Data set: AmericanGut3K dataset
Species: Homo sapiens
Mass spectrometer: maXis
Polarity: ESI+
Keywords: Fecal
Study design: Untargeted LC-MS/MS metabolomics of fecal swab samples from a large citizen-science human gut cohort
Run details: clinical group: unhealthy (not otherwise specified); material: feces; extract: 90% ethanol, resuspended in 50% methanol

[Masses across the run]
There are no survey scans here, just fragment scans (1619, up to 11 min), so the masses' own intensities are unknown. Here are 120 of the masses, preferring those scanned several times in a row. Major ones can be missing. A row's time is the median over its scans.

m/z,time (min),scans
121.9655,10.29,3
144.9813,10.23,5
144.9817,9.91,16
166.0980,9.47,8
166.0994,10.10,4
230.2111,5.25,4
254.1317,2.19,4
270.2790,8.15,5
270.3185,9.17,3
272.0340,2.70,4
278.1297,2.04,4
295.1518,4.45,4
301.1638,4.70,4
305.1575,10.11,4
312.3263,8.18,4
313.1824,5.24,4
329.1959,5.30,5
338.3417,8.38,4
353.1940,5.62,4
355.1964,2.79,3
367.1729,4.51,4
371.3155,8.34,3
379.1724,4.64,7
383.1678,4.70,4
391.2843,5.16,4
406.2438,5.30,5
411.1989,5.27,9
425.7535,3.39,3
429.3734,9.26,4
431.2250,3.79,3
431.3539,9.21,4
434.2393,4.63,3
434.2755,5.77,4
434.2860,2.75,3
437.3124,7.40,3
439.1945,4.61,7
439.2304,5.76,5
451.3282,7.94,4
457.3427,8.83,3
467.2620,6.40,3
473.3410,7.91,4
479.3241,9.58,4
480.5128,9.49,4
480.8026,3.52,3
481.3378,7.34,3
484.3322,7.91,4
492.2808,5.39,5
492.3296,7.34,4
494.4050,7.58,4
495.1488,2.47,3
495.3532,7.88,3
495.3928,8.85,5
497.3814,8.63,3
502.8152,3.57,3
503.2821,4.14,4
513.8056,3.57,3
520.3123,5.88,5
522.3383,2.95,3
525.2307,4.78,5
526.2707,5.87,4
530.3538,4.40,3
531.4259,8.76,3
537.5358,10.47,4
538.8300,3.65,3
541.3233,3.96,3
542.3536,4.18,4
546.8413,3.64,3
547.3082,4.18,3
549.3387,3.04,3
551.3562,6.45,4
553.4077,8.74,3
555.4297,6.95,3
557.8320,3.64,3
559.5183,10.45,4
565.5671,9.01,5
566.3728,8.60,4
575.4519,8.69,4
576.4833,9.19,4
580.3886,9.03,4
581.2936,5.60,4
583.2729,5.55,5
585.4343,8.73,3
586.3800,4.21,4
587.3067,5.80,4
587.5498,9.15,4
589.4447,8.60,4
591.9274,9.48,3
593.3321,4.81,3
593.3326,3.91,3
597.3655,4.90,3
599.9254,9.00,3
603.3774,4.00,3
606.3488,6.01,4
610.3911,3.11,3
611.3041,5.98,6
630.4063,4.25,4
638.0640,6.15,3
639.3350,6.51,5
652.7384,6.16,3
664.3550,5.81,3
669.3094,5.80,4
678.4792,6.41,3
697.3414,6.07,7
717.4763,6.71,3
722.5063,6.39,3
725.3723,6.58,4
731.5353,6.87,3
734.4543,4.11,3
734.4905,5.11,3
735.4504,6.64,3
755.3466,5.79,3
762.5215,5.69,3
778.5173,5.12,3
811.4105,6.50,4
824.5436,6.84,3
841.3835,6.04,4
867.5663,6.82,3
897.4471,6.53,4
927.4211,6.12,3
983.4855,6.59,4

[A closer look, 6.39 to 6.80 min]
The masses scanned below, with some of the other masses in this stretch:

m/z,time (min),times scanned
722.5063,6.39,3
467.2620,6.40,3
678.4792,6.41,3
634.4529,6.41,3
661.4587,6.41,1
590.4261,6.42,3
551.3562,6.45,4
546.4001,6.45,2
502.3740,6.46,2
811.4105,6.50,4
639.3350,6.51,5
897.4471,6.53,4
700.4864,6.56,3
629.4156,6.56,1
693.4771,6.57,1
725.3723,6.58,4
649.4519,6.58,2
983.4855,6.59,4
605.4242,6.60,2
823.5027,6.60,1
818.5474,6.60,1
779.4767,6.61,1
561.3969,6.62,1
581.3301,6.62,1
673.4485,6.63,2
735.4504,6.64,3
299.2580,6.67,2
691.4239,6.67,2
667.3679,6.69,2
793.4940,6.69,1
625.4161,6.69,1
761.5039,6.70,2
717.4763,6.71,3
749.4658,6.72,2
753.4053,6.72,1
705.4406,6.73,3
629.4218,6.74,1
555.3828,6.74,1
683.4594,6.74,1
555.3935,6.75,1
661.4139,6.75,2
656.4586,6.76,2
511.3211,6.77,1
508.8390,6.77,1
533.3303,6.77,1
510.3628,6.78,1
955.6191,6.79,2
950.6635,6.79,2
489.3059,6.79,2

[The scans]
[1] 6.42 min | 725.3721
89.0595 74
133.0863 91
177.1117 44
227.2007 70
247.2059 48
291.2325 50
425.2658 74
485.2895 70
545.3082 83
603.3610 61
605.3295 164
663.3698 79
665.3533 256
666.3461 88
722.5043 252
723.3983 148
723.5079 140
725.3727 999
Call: Tentative composition C35H58NaO14+. This scan alone may not settle the call.
Assigned peaks: 89.0595 C4H9O2+; 227.2007 C14H27O2+; 247.2059 C17H27O+; 291.2325 C19H31O2+; 425.2658 C25H38NaO4+; 545.3082 C29H46NaO8+ loss of C6H12O6; 603.3610 C27H55O14+ loss of C8H3Na; 663.3698 C34H56NaO11+ loss of CH2O3; 725.3727 precursor

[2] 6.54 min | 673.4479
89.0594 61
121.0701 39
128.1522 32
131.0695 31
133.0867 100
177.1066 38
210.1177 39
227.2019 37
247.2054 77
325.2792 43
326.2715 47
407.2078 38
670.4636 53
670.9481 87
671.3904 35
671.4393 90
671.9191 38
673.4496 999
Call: Tentative composition C36H65O11+. This scan alone may not settle the call.

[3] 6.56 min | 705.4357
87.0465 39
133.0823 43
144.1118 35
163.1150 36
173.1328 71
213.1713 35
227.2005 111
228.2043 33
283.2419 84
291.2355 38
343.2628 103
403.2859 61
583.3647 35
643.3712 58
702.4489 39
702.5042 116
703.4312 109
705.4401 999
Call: Low-mass fragments fit 173.1328 C13H17+, 144.1118 C6H14N3O+. Formula: undetermined. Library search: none.

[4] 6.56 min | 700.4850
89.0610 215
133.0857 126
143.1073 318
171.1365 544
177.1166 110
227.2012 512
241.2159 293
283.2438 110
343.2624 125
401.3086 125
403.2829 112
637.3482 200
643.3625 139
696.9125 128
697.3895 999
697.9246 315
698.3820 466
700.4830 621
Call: Tentative composition C34H70NO13+. This scan alone may not settle the call.

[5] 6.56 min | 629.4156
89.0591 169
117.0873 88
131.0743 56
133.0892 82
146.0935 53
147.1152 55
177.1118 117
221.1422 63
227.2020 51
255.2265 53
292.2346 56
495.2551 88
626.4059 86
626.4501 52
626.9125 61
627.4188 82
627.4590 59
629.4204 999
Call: Low-mass fragments fit 89.0591 C4H9O2+. Formula: undetermined. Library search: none.

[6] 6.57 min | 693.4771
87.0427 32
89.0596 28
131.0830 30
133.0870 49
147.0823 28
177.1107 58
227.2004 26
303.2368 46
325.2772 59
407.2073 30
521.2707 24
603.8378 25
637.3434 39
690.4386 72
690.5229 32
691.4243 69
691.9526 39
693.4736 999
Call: Tentative composition C36H69O12+. This scan alone may not settle the call.

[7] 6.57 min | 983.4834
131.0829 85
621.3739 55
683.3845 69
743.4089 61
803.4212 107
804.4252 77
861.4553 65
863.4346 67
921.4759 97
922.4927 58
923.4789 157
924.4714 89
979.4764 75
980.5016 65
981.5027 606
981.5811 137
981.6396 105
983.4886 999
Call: Losses from the precursor: C6H12O6 to 803.4212. Formula: undetermined. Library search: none.

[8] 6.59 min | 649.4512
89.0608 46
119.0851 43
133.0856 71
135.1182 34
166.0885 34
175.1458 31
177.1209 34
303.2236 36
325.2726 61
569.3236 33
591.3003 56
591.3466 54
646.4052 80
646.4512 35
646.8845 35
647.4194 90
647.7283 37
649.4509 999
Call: Tentative composition C32H66NaO11+. This scan alone may not settle the call.

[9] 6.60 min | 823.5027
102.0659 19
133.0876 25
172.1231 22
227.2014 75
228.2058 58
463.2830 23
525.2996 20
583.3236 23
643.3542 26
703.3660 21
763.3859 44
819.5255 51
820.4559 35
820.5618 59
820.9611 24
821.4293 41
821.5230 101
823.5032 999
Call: Composition C39H76NaO16+; not identified further. Another ion of the same compound would help confirm this.

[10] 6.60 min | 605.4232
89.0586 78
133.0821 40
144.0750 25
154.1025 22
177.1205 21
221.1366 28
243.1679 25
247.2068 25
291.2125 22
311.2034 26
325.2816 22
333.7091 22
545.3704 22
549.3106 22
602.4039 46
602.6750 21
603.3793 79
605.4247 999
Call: Tentative composition C30H62NaO10+. This scan alone may not settle the call.

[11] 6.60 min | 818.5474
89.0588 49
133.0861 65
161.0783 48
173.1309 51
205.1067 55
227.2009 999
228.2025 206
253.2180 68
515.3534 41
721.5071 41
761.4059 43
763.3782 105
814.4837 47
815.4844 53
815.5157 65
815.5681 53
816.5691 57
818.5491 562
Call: Ion C39H80NO16+, likely [M+NH4]+ of C39H76O16; structure open. This scan alone may not settle the call.
Assigned peaks: 89.0588 C4H9O2+; 205.1067 C9H17O5+; 227.2009 C14H27O2+; 721.5071 C38H73O12+; 818.5491 precursor

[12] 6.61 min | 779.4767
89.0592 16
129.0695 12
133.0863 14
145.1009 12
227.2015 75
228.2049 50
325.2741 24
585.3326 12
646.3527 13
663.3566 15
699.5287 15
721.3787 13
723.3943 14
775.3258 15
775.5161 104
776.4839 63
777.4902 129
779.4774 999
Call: Low-mass fragments fit 145.1009 C11H13+, 129.0695 C10H9+, 89.0592 C4H9O2+. Formula: undetermined. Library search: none.

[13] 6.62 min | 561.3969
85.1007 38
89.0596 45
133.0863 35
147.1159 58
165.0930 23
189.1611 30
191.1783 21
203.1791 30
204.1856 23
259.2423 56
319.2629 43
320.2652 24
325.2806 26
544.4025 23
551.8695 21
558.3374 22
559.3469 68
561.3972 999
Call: Tentative composition C28H58NaO9+. This scan alone may not settle the call.

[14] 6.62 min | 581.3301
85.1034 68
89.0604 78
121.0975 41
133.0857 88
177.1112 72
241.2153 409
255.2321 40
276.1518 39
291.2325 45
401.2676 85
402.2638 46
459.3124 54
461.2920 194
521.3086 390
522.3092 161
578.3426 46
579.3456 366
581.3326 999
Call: Tentative composition C31H49O10+. This scan alone may not settle the call.
Assigned peaks: 89.0604 C4H9O2+; 241.2153 C15H29O2+; 255.2321 C16H31O2+; 291.2325 C19H31O2+; 401.2676 C25H37O4+ loss of C6H12O6; 459.3124 C28H43O5+ loss of C3H6O5; 521.3086 C29H45O8+ loss of C2H4O2; 581.3326 precursor

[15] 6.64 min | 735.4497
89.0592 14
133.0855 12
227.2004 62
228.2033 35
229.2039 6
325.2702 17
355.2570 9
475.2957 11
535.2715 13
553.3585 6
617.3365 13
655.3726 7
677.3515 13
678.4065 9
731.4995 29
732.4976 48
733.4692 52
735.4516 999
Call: Tentative composition C35H68NaO14+. Another ion of the same compound would help confirm this.

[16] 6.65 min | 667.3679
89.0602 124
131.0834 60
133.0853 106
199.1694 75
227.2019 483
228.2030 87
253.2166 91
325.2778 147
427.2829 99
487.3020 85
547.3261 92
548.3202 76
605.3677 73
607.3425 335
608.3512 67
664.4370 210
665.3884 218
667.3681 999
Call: Losses from the precursor: C6H12O6 to 487.3020. Low-mass fragments fit 89.0602 C4H9O2+. Formula: undetermined. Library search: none.

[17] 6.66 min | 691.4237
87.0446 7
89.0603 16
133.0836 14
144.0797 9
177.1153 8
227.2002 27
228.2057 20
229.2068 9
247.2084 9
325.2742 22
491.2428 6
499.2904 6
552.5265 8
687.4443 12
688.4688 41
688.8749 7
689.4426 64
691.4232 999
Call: Tentative composition C33H64NaO13+. Another ion of the same compound would help confirm this.

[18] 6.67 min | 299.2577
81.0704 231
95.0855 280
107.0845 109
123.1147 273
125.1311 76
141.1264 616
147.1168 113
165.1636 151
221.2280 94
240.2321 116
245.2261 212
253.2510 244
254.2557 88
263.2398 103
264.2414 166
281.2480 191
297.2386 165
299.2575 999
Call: Ion C18H35O3+, likely [M+H]+ of C18H34O3; structure open.
Assigned peaks: 81.0704 C6H9+; 95.0855 C7H11+; 107.0845 C8H11+; 141.1264 C9H17O+ loss of C9H18O2; 147.1168 C11H15+; 165.1636 C12H21+ loss of C6H14O3; 245.2261 C18H29+ loss of 3 H2O; 253.2510 C17H33O+ loss of CH2O2; 281.2480 C18H33O2+ loss of H2O; 299.2575 precursor
Ranked candidates for C18H34O3 [M+H]+: 10-Oxooctadecanoic acid, CCCCCCCCC(=O)CCCCCCCCC(=O)O, p=0.28; FA 18:1+1O, CCCCCCCCC1OC1CCCCCCCC(=O)O, p=0.05; other, p=0.67

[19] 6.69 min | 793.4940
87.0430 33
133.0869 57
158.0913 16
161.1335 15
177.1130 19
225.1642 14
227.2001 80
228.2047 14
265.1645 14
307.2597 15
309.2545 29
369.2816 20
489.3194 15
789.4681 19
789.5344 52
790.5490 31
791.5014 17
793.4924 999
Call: Composition C38H74NaO15+; not identified further. Another ion of the same compound would help confirm this.

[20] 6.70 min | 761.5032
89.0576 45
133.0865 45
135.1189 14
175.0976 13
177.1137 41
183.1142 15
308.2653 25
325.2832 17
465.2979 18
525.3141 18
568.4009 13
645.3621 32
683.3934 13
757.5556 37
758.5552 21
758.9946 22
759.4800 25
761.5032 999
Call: Tentative composition C40H73O13+. This scan alone may not settle the call.

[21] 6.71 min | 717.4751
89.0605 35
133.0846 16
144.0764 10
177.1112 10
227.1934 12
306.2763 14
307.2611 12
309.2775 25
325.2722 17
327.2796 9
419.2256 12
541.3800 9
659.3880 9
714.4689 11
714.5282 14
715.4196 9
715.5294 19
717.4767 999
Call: Tentative composition C38H69O12+. This scan alone may not settle the call.

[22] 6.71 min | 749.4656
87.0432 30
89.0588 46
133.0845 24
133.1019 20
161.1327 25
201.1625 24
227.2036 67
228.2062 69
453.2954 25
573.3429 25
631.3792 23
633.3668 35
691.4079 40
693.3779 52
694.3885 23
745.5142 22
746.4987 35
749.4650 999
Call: Composition C36H70NaO14+; not identified further. Another ion of the same compound would help confirm this.

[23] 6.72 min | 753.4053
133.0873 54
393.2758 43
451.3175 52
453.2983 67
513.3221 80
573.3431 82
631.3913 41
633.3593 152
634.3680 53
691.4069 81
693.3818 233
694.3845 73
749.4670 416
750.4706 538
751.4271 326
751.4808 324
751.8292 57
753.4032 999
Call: Losses from the precursor: C2H4O2 to 693.3818, C6H12O6 to 573.3431. Formula: undetermined. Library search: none.

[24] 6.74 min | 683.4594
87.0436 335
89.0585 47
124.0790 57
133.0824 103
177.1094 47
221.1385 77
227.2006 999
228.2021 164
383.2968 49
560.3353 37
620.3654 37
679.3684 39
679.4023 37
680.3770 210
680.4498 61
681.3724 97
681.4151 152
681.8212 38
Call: Tentative composition C34H67O13+.
Assigned peaks: 87.0436 C4H7O2+; 221.1385 C10H21O5+; 227.2006 C14H27O2+

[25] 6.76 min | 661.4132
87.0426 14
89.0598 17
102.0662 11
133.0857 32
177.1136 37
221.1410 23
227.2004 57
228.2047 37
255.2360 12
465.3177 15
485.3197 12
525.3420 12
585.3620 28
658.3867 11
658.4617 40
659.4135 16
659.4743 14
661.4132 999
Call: Tentative composition C34H61O12+. This scan alone may not settle the call.

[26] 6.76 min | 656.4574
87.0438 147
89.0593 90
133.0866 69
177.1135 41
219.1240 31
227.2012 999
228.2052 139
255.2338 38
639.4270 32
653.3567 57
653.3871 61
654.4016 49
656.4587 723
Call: [M+NH4]+ of C32H62O12; a weak lead is CCCCCCCCCCCC(=O)OCCOCCOCCOCCOCCOCCOCCOCCOCCOC(C)=O or something close to it. Class: Fatty Acyls.
Assigned peaks: 87.0438 C4H7O2+; 89.0593 C4H9O2+; 227.2012 C14H27O2+; 656.4587 precursor

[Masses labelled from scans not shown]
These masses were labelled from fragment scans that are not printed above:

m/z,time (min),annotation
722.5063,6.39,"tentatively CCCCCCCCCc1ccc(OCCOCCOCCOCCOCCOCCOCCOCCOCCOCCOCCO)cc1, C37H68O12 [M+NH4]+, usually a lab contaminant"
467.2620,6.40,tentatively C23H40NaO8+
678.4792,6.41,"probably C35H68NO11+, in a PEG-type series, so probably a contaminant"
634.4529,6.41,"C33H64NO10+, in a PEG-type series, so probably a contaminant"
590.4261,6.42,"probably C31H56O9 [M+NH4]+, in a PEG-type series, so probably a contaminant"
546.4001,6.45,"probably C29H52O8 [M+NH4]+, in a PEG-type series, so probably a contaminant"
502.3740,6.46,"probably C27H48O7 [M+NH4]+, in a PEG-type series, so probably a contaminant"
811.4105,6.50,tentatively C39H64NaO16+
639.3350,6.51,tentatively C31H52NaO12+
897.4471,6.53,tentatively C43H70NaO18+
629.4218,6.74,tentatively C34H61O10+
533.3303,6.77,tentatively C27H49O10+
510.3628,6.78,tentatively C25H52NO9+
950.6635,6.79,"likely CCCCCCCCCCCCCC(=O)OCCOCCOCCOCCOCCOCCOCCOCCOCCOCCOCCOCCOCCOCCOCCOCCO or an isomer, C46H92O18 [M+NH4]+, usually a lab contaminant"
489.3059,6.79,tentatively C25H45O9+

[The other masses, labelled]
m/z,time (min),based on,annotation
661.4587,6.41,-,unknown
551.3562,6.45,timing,"probably [M+Na]+ of the molecule that gives 546.4001 (C29H52O8), in a PEG-type series, so probably a contaminant"
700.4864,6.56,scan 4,tentatively C34H70NO13+
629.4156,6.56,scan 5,unknown
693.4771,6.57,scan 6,tentatively C36H69O12+
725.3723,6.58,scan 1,tentatively C35H58NaO14+
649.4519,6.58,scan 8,tentatively C32H66NaO11+
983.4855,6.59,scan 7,unknown
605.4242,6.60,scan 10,tentatively C30H62NaO10+
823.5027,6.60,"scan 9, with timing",probably [M+Na]+ of the molecule that gives 818.5474 (C39H76O16)
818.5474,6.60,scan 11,probably C39H76O16 [M+NH4]+
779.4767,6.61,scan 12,unknown
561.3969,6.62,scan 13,tentatively C28H58NaO9+
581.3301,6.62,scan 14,tentatively C31H49O10+
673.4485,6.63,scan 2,tentatively C36H65O11+
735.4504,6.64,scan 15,tentatively C35H68NaO14+
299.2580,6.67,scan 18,probably C18H34O3 [M+H]+
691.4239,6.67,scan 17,tentatively C33H64NaO13+
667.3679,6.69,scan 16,unknown
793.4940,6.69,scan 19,"probably C38H74NaO15+, in a PEG-type series, so probably a contaminant"
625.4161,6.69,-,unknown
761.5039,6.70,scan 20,tentatively C40H73O13+
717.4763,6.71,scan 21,tentatively C38H69O12+
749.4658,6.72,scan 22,"probably C36H70NaO14+, in a PEG-type series, so probably a contaminant"
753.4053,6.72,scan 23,unknown
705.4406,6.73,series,"likely a PEG-type polymer or detergent, one of a series 44.026 Da apart in neutral mass"
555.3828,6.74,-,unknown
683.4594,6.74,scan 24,tentatively C34H67O13+
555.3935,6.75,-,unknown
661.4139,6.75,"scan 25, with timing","tentatively C34H61O12+, though it may just be [M+Na]+ of the molecule that gives 656.4586 (C32H62O12), usually a lab contaminant"
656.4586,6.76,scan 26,"tentatively CCCCCCCCCCCC(=O)OCCOCCOCCOCCOCCOCCOCCOCCOCCOC(C)=O or an isomer, C32H62O12 [M+NH4]+, usually a lab contaminant"
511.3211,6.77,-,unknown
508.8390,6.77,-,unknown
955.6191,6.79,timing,"probably [M+Na]+ of the molecule that gives 950.6635 (C46H92O18), usually a lab contaminant"

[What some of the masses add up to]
- At 6.45 min, 2 masses probably come from one molecule, C29H52O8, in a PEG-type series, so probably a contaminant: 546.4001 [M+NH4]+ and 551.3562 [M+Na]+.
- At 6.60 min, 2 masses probably come from one molecule, C39H76O16: 818.5474 [M+NH4]+ and 823.5027 [M+Na]+.
- At 6.79 min, 2 masses probably come from one molecule, likely CCCCCCCCCCCCCC(=O)OCCOCCOCCOCCOCCOCCOCCOCCOCCOCCOCCOCCOCCOCCOCCOCCO or an isomer (C46H92O18), usually a lab contaminant: 950.6635 [M+NH4]+ and 955.6191 [M+Na]+.